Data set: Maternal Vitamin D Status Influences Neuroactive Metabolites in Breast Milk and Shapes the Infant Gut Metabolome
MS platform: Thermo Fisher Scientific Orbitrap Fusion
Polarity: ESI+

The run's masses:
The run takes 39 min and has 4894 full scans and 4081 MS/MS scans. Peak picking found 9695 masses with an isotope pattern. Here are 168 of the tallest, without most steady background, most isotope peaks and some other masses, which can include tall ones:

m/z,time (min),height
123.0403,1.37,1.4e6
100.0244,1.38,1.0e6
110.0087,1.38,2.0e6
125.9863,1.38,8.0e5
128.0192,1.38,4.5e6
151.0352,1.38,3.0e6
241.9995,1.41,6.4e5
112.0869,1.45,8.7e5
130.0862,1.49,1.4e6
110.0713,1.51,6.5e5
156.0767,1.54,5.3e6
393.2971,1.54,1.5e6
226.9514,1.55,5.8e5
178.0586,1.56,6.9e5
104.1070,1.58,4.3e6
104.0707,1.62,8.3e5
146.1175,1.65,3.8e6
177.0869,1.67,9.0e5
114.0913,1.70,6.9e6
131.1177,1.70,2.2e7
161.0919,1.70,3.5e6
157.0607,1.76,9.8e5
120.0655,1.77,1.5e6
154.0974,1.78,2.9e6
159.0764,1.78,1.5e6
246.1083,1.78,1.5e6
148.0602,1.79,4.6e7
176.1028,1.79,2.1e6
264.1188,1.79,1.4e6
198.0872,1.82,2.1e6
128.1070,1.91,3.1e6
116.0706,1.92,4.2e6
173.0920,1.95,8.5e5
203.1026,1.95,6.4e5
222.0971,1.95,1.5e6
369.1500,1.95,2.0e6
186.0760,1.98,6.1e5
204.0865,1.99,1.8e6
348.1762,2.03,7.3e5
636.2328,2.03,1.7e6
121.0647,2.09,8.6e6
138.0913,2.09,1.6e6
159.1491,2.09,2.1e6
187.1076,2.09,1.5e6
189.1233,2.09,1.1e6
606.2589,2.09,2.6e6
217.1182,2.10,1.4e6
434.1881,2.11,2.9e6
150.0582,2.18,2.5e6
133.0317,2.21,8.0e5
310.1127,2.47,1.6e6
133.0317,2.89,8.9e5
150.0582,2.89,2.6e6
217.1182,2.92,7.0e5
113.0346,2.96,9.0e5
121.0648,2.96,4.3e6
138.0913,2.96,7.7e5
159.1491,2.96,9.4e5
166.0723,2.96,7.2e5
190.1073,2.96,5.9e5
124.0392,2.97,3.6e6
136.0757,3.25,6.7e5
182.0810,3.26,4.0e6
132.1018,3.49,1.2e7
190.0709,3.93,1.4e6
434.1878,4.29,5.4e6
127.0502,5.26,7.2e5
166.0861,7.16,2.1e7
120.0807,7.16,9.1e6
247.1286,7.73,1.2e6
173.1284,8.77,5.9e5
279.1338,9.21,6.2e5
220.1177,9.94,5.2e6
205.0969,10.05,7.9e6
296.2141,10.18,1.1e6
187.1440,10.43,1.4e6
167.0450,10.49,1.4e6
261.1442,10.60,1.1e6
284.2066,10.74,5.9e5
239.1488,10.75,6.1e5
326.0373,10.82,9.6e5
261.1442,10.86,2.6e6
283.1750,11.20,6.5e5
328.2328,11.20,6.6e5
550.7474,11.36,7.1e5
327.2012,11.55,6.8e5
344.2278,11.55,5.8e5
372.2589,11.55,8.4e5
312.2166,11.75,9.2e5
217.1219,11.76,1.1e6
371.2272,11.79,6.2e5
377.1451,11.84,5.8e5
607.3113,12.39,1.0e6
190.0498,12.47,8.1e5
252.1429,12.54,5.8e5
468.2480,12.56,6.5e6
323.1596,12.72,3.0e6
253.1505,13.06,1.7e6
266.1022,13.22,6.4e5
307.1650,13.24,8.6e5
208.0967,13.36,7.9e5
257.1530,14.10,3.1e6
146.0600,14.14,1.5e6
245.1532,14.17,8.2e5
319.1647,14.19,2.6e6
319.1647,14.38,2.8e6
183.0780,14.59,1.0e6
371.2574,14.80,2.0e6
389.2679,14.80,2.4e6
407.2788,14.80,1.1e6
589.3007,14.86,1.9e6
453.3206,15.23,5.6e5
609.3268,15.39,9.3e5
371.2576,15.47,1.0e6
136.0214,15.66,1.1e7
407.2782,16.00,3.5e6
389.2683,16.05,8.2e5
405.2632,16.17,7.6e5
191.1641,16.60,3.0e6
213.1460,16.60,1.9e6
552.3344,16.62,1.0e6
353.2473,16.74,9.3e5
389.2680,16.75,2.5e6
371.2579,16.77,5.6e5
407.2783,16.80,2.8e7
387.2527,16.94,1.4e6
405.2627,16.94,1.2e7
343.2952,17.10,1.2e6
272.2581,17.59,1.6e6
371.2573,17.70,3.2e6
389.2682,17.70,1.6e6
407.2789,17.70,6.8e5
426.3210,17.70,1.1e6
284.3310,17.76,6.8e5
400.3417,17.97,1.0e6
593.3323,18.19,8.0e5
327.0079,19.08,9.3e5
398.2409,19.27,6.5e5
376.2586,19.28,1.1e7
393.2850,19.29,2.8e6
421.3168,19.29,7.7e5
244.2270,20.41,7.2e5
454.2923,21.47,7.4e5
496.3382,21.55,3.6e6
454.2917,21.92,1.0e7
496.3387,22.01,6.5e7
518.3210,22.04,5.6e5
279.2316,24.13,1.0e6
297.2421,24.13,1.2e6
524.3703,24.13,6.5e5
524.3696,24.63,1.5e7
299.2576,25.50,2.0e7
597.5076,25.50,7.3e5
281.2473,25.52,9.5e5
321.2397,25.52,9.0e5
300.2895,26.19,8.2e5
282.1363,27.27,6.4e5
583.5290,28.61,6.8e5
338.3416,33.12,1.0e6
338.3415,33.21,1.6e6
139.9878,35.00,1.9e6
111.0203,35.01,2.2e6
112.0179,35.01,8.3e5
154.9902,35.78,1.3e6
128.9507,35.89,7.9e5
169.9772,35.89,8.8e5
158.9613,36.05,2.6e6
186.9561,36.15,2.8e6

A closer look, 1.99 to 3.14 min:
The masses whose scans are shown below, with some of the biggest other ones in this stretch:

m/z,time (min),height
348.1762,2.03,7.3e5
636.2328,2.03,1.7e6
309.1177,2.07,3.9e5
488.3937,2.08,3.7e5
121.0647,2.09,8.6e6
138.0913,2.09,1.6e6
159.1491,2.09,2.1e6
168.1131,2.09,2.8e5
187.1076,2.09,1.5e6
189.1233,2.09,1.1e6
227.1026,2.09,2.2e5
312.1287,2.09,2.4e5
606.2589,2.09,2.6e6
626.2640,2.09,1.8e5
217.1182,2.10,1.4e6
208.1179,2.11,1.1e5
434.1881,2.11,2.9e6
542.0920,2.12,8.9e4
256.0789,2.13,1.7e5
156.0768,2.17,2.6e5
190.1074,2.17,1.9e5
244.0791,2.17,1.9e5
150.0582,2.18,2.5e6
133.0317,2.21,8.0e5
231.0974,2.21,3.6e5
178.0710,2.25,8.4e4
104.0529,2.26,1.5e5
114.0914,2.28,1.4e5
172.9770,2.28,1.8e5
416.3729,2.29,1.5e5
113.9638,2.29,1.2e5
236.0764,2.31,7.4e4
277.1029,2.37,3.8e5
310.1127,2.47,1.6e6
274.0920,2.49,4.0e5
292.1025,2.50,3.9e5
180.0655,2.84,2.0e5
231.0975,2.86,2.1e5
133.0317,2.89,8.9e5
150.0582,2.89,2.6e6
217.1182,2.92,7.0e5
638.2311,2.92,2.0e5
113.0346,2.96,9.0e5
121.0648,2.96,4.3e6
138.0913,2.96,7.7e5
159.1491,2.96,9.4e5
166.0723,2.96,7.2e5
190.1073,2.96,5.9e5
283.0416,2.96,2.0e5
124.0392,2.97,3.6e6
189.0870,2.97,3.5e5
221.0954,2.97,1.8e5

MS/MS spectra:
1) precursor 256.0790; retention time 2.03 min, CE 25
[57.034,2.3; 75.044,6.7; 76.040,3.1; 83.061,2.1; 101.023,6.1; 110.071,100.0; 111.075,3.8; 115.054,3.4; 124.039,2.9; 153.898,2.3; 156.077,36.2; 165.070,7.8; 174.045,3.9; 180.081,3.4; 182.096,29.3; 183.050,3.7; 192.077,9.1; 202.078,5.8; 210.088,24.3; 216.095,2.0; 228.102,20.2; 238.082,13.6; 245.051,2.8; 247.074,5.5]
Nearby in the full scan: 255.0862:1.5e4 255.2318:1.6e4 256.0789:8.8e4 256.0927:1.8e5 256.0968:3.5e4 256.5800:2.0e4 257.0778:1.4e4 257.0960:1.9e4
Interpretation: Small ions: 110.071 C5H8N3+, 101.023 C4H5O3+, 75.044 C3H7O2+. Often a marker: 110.071 (histidine immonium); isomers are possible. Formula: undetermined. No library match. The spectrum may be mixed.

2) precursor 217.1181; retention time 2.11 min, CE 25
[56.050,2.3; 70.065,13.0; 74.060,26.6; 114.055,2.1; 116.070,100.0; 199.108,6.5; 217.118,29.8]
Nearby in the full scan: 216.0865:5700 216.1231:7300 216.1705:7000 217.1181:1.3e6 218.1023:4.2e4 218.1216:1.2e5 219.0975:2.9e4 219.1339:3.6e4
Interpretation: [M+H]+ of H-thr-pro-oh (C9H16N2O4); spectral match. CC(O)C(N)C(=O)N1CCCC1C(=O)O. Compound class: Organic acids and derivatives > Carboxylic acids and derivatives.
Fragment ions:
56.050: C3H6N+
70.065: C4H8N+ pyrrolinium (proline/pyrrolidine immonium)
74.060: C3H8NO+
114.055: C5H8NO2+ (*N1CCCC1C(=O)O)
116.070: C5H10NO2+ (*N1CCCC1C(=O)O)
199.108: C9H15N2O3+ (loss of H2O)
217.118: C9H17N2O4+ precursor

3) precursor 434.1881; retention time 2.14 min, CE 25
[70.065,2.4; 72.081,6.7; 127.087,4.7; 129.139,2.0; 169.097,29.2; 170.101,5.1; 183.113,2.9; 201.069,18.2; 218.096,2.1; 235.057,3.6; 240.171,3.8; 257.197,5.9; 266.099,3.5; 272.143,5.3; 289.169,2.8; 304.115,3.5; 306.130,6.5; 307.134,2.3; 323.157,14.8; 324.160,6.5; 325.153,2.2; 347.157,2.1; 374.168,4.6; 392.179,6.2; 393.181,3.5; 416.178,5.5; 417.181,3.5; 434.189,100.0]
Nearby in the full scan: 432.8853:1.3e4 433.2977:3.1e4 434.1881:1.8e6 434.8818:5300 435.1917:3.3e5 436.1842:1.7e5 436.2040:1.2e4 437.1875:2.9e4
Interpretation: Ion C17H32N5O4S2+, likely [M+H]+ of C17H31N5O4S2; structure open. Estimated probability 0.84. Likely class: Carboxylic acids and derivatives.
Fragment ions:
70.065: C4H8N+
72.081: C4H10N+
127.087: C6H11N2O+
129.139: C7H17N2+
169.097: C8H13N2O2+
183.113: C9H15N2O2+
240.171: C12H22N3O2+
257.197: C12H25N4O2+
266.099: C9H20N3O2S2+
272.143: C12H22N3O2S+
289.169: C12H25N4O2S+
304.115: C12H22N3O2S2+
306.130: C12H24N3O2S2+
323.157: C12H27N4O2S2+
347.157: C14H27N4O2S2+ (loss of C3H5NO2)
374.168: C15H28N5O2S2+ (loss of C2H4O2)
392.179: C15H30N5O3S2+ (loss of C2H2O)
416.178: C17H30N5O3S2+ (loss of H2O)
434.189: C17H32N5O4S2+ precursor

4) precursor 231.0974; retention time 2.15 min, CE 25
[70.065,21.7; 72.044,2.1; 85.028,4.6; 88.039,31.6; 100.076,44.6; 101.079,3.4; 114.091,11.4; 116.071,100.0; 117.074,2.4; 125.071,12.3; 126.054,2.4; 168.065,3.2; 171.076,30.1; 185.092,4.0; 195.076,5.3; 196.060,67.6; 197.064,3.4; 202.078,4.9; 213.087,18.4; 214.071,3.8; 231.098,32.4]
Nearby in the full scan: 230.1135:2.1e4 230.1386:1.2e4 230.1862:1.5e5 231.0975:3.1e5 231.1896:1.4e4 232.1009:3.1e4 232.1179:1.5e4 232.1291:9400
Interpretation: Ion C9H15N2O5+, likely [M+H]+ of C9H14N2O5; structure open. Estimated probability 0.99. Likely class: Carboxylic acids and derivatives.
Fragment ions:
70.065: C4H8N+
85.028: C4H5O2+
88.039: C3H6NO2+
100.076: C5H10NO+
114.091: C6H12NO+
116.071: C5H10NO2+
125.071: C6H9N2O+
171.076: C7H11N2O3+ (loss of C2H4O2)
185.092: C8H13N2O3+ (loss of CH2O2)
195.076: C9H11N2O3+ (loss of 2 H2O)
196.060: C9H10NO4+ (loss of H2O + NH3)
213.087: C9H13N2O4+ (loss of H2O)
231.098: C9H15N2O5+ precursor
Chance of each structure for C9H14N2O5 [M+H]+:
Aspartyl-proline, NC(CC(=O)O)C(=O)N1CCCC1C(=O)O (52%)
not listed (48%)

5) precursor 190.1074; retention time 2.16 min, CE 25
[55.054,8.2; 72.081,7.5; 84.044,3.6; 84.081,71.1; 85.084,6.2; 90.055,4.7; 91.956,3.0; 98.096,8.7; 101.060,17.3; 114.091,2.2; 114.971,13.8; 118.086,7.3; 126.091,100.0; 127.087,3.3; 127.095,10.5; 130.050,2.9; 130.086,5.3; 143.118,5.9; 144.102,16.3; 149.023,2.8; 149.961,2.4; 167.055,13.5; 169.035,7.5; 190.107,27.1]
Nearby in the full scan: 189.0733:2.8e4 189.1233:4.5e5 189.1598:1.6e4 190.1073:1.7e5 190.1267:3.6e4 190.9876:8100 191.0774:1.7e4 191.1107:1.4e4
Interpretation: Composition C8H16NO4+; not identified further. Estimated probability 0.99. Likely class: Carboxylic acids and derivatives.
Fragment ions:
55.054: C4H7+
72.081: C4H10N+
84.081: C5H10N+
90.055: C3H8NO2+
98.096: C6H12N+ (loss of C2H4O4)
101.060: C5H9O2+ (loss of C3H7NO2)
118.086: C5H12NO2+ (loss of C3H4O2)
126.091: C7H12NO+ (loss of CH2O2 + H2O)
130.086: C6H12NO2+ (loss of C2H4O2)
144.102: C7H14NO2+ (loss of CH2O2)
190.107: C8H16NO4+ precursor

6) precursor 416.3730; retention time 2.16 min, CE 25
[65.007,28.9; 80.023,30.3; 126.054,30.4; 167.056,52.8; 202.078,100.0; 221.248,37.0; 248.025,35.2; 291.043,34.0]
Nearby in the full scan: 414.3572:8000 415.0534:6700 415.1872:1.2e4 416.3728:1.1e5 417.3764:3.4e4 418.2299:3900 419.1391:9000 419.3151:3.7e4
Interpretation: Tentative composition C24H50NO4+. Much of the strong signal is not assigned to this ion.

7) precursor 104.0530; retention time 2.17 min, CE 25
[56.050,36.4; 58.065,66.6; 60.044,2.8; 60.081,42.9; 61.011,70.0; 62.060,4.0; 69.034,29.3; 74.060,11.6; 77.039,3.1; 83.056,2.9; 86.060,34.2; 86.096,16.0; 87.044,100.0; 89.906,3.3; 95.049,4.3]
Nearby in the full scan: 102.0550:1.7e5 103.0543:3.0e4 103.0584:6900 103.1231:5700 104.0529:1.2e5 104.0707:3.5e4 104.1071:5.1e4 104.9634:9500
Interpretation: Composition C4H10NS+; not identified further. May be an in-source fragment. Estimated probability 0.98.
Fragment ions:
56.050: C3H6N+ (loss of CH4S)
58.065: C3H8N+ (loss of CH2S)
60.081: C3H10N+ (loss of CS)
61.011: C2H5S+ (loss of C2H5N)

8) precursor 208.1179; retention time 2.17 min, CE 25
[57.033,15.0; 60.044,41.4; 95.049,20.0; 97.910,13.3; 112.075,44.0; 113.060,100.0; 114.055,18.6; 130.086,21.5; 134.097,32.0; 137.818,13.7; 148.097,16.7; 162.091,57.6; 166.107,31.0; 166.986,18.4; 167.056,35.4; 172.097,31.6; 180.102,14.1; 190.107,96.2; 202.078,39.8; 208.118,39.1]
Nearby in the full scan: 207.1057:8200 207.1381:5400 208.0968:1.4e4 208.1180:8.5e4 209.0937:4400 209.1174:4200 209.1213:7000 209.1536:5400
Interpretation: Composition C8H18NO5+; not identified further. Estimated probability 0.97.
Fragment ions:
57.033: C3H5O+
60.044: C2H6NO+
95.049: C6H7O+
112.075: C6H10NO+
113.060: C6H9O2+
114.055: C5H8NO2+
130.086: C6H12NO2+ (loss of C2H6O3)
148.097: C6H14NO3+ (loss of C2H4O2)
166.107: C6H16NO4+ (loss of C2H2O)
172.097: C8H14NO3+ (loss of 2 H2O)
190.107: C8H16NO4+ (loss of H2O)
208.118: C8H18NO5+ precursor
Chance of each structure for C8H17NO5 [M+H]+:
Miglitol, OCCN1CC(O)C(O)C(O)C1CO (7%)
N-[(2S,3R,4S,5R)-3,4,5,6-tetrahydroxyhexan-2-yl]acetamide, CC(=O)NC(C)C(O)C(O)C(O)CO (6%)
not listed (87%)

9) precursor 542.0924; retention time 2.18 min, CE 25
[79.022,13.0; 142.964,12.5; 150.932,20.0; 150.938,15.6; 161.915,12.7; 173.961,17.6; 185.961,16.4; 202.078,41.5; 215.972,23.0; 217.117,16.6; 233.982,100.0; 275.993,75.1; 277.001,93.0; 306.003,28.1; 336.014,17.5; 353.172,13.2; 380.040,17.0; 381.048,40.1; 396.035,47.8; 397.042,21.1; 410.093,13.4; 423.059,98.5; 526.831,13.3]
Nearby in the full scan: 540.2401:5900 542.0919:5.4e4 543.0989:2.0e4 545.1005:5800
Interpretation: Losses from the precursor: C6H10O4 to 396.035, C6H10O5 to 380.040. Formula: undetermined. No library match.

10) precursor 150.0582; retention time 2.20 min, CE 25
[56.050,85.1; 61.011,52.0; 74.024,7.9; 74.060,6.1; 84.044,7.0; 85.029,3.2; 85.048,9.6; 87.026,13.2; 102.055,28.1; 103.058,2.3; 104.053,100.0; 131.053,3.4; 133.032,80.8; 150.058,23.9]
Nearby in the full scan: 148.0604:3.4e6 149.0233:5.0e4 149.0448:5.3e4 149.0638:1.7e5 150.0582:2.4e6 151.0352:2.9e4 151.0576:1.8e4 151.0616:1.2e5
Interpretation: Level 2: Methionine | C5H11NO2S | [M+H]+ | CSCCC(N)C(=O)O. Class: Organic acids and derivatives > Carboxylic acids and derivatives.
Fragment ions:
56.050: C3H6N+ (loss of C2H6O2S)
61.011: C2H5S+ (loss of C3H7NO2)
74.024: C2H4NO2+ (loss of C3H8S)
74.060: C3H8NO+ (loss of C2H4OS)
84.044: C4H6NO+
85.029: C4H5O2+
87.026: C4H7S+ (loss of CH5NO2)
102.055: C4H8NO2+ (loss of CH4S)
104.053: C4H10NS+ (loss of CH2O2)
133.032: C5H9O2S+ (loss of NH3)
150.058: C5H12NO2S+ precursor

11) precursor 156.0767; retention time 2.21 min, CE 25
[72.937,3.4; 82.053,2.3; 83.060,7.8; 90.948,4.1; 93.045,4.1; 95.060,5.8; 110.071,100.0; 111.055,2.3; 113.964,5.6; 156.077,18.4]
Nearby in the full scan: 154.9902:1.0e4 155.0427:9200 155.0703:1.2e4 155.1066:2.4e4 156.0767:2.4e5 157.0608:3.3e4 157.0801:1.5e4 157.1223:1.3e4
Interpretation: [M+H]+ of histidine (C6H9N3O2); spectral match. O=C(O)C(N)Cc1cnc[nH]1. Class: Carboxylic acids and derivatives.
Fragment ions:
83.060: C4H7N2+ (*Cc1cnc[nH]1)
93.045: C5H5N2+ (loss of CH5NO2)
95.060: C5H7N2+ (loss of CH3NO2)
110.071: C5H8N3+ histidine immonium
156.077: C6H10N3O2+ precursor

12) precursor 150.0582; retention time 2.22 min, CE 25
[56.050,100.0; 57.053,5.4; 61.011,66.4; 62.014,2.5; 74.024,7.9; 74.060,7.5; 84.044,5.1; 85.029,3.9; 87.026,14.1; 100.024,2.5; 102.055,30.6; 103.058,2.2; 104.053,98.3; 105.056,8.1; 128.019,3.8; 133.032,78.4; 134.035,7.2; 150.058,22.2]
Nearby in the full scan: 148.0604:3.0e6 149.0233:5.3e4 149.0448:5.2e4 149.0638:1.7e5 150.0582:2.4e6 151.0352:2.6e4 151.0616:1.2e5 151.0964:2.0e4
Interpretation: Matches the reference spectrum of Methionine. Formula C5H11NO2S, ion [M+H]+, structure CSCCC(N)C(=O)O. Regioisomers cannot be ruled out by MS2. Belongs to Carboxylic acids and derivatives.
Fragment ions:
56.050: C3H6N+ (loss of C2H6O2S)
61.011: C2H5S+ (loss of C3H7NO2)
74.024: C2H4NO2+ (loss of C3H8S)
74.060: C3H8NO+ (loss of C2H4OS)
84.044: C4H6NO+
85.029: C4H5O2+
87.026: C4H7S+ (loss of CH5NO2)
102.055: C4H8NO2+ (loss of CH4S)
104.053: C4H10NS+ (loss of CH2O2)
133.032: C5H9O2S+ (loss of NH3)
150.058: C5H12NO2S+ precursor

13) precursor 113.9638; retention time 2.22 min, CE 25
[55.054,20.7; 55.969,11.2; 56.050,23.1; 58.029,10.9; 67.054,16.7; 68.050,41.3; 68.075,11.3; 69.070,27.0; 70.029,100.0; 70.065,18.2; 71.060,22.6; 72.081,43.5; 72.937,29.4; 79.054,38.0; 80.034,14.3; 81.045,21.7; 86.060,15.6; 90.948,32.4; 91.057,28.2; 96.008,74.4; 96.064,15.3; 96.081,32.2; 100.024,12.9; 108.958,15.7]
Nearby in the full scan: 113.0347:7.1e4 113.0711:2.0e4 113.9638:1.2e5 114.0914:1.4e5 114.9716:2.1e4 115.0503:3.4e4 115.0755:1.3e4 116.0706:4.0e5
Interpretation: Likely iron adduct ion: FeC2H4NO+. This scan alone may not settle the call. Estimated probability 0.88. The spectrum may be mixed.

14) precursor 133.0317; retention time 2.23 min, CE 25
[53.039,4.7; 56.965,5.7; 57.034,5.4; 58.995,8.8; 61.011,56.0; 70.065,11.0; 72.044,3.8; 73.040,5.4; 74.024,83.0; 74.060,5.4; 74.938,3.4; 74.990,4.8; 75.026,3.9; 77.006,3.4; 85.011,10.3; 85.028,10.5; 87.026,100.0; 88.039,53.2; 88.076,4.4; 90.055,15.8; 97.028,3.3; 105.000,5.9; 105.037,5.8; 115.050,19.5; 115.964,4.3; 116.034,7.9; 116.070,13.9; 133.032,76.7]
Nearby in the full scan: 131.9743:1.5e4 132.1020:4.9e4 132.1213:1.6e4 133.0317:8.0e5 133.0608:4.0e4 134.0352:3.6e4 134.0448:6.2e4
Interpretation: Elutes with scan 10, and the two masses fit one molecule, C5H11NO2S, as [M+H]+ there and [M+H-NH3]+ here. Going by this scan only: Losses from the precursor: CH2O2 to 87.026, CH4S to 85.028. Small ions: 85.028 C4H5O2+, 73.040 C2H5N2O+, 57.034 C3H5O+. Formula: undetermined. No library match.

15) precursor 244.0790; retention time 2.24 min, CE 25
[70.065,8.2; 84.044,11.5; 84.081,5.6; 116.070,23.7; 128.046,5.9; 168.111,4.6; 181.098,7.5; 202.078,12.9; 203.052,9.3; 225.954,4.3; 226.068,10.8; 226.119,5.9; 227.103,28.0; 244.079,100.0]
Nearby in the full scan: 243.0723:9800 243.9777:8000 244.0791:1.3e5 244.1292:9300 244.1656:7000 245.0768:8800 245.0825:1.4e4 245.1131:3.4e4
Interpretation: Tentative composition C8H15NNaO6+. Estimated probability 0.56.
Fragment ions:
70.065: C4H8N+
84.044: C4H6NO+
84.081: C5H10N+
116.070: C5H10NO2+
203.052: C6H12NaO6+ (loss of C2H3N)
226.068: C8H13NNaO5+ (loss of H2O)
244.079: C8H15NNaO6+ precursor

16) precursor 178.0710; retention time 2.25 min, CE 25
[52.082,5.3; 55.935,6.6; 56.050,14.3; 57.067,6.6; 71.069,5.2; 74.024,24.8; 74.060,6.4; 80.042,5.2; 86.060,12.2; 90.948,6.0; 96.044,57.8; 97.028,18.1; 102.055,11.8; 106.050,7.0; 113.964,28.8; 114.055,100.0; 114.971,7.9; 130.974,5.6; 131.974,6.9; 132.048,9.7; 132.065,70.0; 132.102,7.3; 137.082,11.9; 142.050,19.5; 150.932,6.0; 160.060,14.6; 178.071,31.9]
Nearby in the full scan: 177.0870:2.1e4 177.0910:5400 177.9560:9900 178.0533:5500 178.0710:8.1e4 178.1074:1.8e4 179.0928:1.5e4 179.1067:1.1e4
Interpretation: Composition C6H12NO5+; not identified further. Estimated probability 1.00. Likely class: Carboxylic acids and derivatives.
Fragment ions:
56.050: C3H6N+
74.024: C2H4NO2+
74.060: C3H8NO+
86.060: C4H8NO+ (loss of C2H4O4)
96.044: C5H6NO+
97.028: C5H5O2+
102.055: C4H8NO2+ (loss of C2H4O3)
106.050: C3H8NO3+ (loss of C3H4O2)
114.055: C5H8NO2+ (loss of CH2O2 + H2O)
132.065: C5H10NO3+ (loss of CH2O2)
142.050: C6H8NO3+ (loss of 2 H2O)
160.060: C6H10NO4+ (loss of H2O)
178.071: C6H12NO5+ precursor

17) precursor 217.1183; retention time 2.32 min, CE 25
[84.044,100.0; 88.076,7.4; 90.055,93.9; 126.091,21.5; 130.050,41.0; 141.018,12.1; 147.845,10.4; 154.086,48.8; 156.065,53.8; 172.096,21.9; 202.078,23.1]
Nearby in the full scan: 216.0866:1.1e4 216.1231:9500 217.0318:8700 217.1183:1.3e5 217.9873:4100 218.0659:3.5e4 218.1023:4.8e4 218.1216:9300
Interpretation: Ion C9H17N2O4+, likely [M+H]+ of C9H16N2O4; structure open. Estimated probability 0.92. Likely class: Carboxylic acids and derivatives.
Fragment ions:
84.044: C4H6NO+
88.076: C4H10NO+
90.055: C3H8NO2+
126.091: C7H12NO+ (loss of C2H5NO3)
130.050: C5H8NO3+ (loss of C4H9NO)
154.086: C8H12NO2+ (loss of CH5NO2)
156.065: C7H10NO3+ (loss of C2H7NO)
172.096: C8H14NO3+ (loss of CH3NO)
Chance of each structure for C9H16N2O4 [M+H]+:
butyrylglutamine, CCCC(=O)NC(CCC(N)=O)C(=O)O (25%)
2-amino-5-(butanoylamino)-5-oxopentanoic acid, CCCC(=O)NC(=O)CCC(N)C(=O)O (4%)
not listed (71%)

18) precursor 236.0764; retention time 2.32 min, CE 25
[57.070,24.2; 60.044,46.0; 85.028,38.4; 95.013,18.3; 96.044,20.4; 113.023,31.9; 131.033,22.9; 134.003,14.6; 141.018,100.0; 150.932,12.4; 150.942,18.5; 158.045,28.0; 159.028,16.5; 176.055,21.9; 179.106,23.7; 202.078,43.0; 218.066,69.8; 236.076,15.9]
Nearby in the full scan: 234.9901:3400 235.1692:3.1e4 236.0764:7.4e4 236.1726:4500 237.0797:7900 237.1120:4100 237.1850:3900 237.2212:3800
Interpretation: Composition C8H14NO7+; not identified further. Estimated probability 0.95.
Fragment ions:
57.070: C4H9+
60.044: C2H6NO+
85.028: C4H5O2+
95.013: C5H3O2+
96.044: C5H6NO+
113.023: C5H5O3+
131.033: C5H7O4+
141.018: C6H5O4+
158.045: C6H8NO4+ (loss of C2H6O3)
159.028: C6H7O5+ (loss of C2H7NO2)
176.055: C6H10NO5+ (loss of C2H4O2)
218.066: C8H12NO6+ (loss of H2O)
236.076: C8H14NO7+ precursor
Chance of each structure for C8H13NO7 [M+H]+:
N-acetyl-3,4,5,6-tetrahydroxyoxane-2-carboxamide, CC(=O)NC(=O)C1OC(O)C(O)C(O)C1O (16%)
N-acetyl-2,3,4,5-tetrahydroxy-6-oxohexanamide, CC(=O)NC(=O)C(O)C(O)C(O)C(O)C=O (15%)
5-acetamido-2,3,4-trihydroxy-6-oxohexanoic acid, CC(=O)NC(C=O)C(O)C(O)C(O)C(=O)O (9%)
6-acetamido-3,4,5-trihydroxyoxane-2-carboxylic acid, CC(=O)NC1OC(C(=O)O)C(O)C(O)C1O (in silico) (7%)
not listed (53%)

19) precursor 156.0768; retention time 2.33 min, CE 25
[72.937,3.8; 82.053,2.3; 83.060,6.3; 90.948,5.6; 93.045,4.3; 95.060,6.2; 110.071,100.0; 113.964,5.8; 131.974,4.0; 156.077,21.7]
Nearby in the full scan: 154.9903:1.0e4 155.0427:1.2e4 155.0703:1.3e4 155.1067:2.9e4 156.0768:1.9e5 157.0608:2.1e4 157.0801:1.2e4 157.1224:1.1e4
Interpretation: [M+H]+, C6H9N3O2, OC(=O)C(N)Cc1cnc[nH]1, histidine [level 2] Isomers are not excluded. Compound class: Organic acids and derivatives > Carboxylic acids and derivatives.
Fragment ions:
83.060: C4H7N2+ (*Cc1cnc[nH]1)
93.045: C5H5N2+ (loss of CH5NO2)
95.060: C5H7N2+ (loss of CH3NO2)
110.071: C5H8N3+ histidine immonium
156.077: C6H10N3O2+ precursor

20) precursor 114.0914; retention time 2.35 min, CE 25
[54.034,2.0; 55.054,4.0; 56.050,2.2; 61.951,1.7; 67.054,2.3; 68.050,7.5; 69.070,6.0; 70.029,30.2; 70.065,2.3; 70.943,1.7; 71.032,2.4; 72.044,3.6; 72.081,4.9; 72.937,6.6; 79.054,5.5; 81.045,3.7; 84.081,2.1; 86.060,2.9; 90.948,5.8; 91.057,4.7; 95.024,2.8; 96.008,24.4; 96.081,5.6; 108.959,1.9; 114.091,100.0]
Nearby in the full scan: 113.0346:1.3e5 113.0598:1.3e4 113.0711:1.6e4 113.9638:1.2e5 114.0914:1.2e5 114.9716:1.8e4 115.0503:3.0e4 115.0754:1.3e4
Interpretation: Composition C6H12NO+; not identified further. Estimated probability 0.93.
Fragment ions:
54.034: C3H4N+ (loss of C3H8O)
55.054: C4H7+ (loss of C2H5NO)
56.050: C3H6N+ (loss of C3H6O)
67.054: C5H7+ (loss of CH5NO)
68.050: C4H6N+ (loss of C2H6O)
69.070: C5H9+ (loss of CH3NO)
70.029: C3H4NO+ (loss of C3H8)
70.065: C4H8N+ (loss of C2H4O)
72.044: C3H6NO+ (loss of C3H6)
72.081: C4H10N+ (loss of C2H2O)
79.054: C6H7+ (loss of H2O + NH3)
84.081: C5H10N+ (loss of CH2O)
86.060: C4H8NO+ (loss of C2H4)
96.081: C6H10N+ (loss of H2O)
114.091: C6H12NO+ precursor

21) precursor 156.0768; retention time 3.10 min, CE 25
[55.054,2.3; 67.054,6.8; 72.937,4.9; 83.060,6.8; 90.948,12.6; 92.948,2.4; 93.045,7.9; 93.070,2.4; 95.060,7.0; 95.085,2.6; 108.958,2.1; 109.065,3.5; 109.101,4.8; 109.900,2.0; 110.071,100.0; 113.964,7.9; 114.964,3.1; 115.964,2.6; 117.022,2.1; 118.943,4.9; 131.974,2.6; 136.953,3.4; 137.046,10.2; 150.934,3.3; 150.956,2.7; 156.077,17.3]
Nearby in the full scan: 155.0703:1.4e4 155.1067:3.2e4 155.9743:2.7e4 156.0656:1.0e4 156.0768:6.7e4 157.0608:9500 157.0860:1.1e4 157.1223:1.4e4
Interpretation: [M+H]+ of C6H9N3O2; probably histidine, NC(Cc1c[nH]cn1)C(=O)O or a near isomer. Estimated probability 0.79. Likely class: Carboxylic acids and derivatives.
Fragment ions:
67.054: C5H7+ (loss of CH3N3O2)
83.060: C4H7N2+ (loss of C2H3NO2)
93.045: C5H5N2+ (loss of CH5NO2)
95.060: C5H7N2+ (loss of CH3NO2)
110.071: C5H8N3+ (loss of CH2O2)
156.077: C6H10N3O2+ precursor
Chance of each structure for C6H9N3O2 [M+H]+:
histidine, NC(Cc1c[nH]cn1)C(=O)O (44%)
not listed (56%)

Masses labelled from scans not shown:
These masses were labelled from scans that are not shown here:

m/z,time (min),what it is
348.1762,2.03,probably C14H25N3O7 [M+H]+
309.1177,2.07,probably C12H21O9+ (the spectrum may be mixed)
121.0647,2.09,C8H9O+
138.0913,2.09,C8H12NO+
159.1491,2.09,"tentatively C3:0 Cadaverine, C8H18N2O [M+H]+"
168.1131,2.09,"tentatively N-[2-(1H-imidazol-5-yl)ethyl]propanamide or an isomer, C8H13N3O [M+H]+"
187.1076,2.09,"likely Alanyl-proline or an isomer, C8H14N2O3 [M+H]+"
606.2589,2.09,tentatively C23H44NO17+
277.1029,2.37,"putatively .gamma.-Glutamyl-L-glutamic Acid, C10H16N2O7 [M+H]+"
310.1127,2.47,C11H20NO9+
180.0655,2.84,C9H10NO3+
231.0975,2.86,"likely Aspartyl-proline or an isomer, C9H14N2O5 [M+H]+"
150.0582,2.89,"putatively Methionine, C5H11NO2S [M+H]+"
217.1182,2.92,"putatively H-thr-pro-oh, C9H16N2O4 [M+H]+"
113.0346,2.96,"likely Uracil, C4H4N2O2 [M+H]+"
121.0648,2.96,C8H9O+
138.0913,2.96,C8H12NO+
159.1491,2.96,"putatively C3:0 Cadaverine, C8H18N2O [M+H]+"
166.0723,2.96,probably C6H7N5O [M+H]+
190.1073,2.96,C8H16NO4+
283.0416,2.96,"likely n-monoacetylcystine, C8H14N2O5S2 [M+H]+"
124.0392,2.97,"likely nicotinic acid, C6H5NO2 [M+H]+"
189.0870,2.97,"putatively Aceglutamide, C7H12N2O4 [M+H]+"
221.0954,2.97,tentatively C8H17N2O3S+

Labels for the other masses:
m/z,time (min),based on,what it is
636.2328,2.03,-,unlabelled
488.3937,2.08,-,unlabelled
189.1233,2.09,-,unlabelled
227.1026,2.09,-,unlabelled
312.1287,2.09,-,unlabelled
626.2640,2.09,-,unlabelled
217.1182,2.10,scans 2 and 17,"putatively H-thr-pro-oh, C9H16N2O4 [M+H]+"
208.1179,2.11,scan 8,C8H18NO5+
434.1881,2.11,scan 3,probably C17H31N5O4S2 [M+H]+
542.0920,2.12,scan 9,unlabelled
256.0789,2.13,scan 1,unlabelled
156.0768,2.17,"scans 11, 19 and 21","putatively histidine, C6H9N3O2 [M+H]+"
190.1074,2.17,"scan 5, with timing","C8H16NO4+, probably an in-source fragment of the molecule that gives 208.1179 (C8H18NO5+)"
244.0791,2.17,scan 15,tentatively C8H15NNaO6+
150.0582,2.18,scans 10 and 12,"putatively Methionine, C5H11NO2S [M+H]+"
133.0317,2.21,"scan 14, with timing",probably [M+H-NH3]+ of the molecule that gives 150.0582 (putatively Methionine)
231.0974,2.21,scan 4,probably C9H14N2O5 [M+H]+
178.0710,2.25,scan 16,C6H12NO5+
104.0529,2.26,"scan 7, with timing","C4H10NS+, probably an in-source fragment of the molecule that gives 150.0582 (putatively Methionine)"
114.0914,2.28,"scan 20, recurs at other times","C6H12NO+ (perhaps background, or a peak's tail)"
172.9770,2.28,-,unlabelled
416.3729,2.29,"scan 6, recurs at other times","tentatively C24H50NO4+ (the spectrum may be mixed) (perhaps background, or a peak's tail)"
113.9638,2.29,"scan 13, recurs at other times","probably an iron adduct ion (perhaps background, or a peak's tail)"
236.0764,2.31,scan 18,C8H14NO7+
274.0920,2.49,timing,probably [M+H-2H2O]+ of the molecule that gives 310.1127 (C11H19NO9)
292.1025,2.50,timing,probably [M+H-H2O]+ of the molecule that gives 310.1127 (C11H19NO9)
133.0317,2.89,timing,probably [M+H-NH3]+ of the molecule that gives 150.0582 (putatively Methionine)
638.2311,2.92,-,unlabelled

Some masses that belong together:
- At 2.18 min, 3 masses probably come from one molecule, putatively Methionine (C5H11NO2S): 150.0582 [M+H]+, 133.0317 [M+H-NH3]+ and 104.0529 fragment.
- At 2.47 min, 3 masses probably come from one molecule, C11H19NO9: 310.1127 [M+H]+, 292.1025 [M+H-H2O]+ and 274.0920 [M+H-2H2O]+.
- At 2.89 min, 2 masses probably come from one molecule, putatively Methionine (C5H11NO2S): 150.0582 [M+H]+ and 133.0317 [M+H-NH3]+.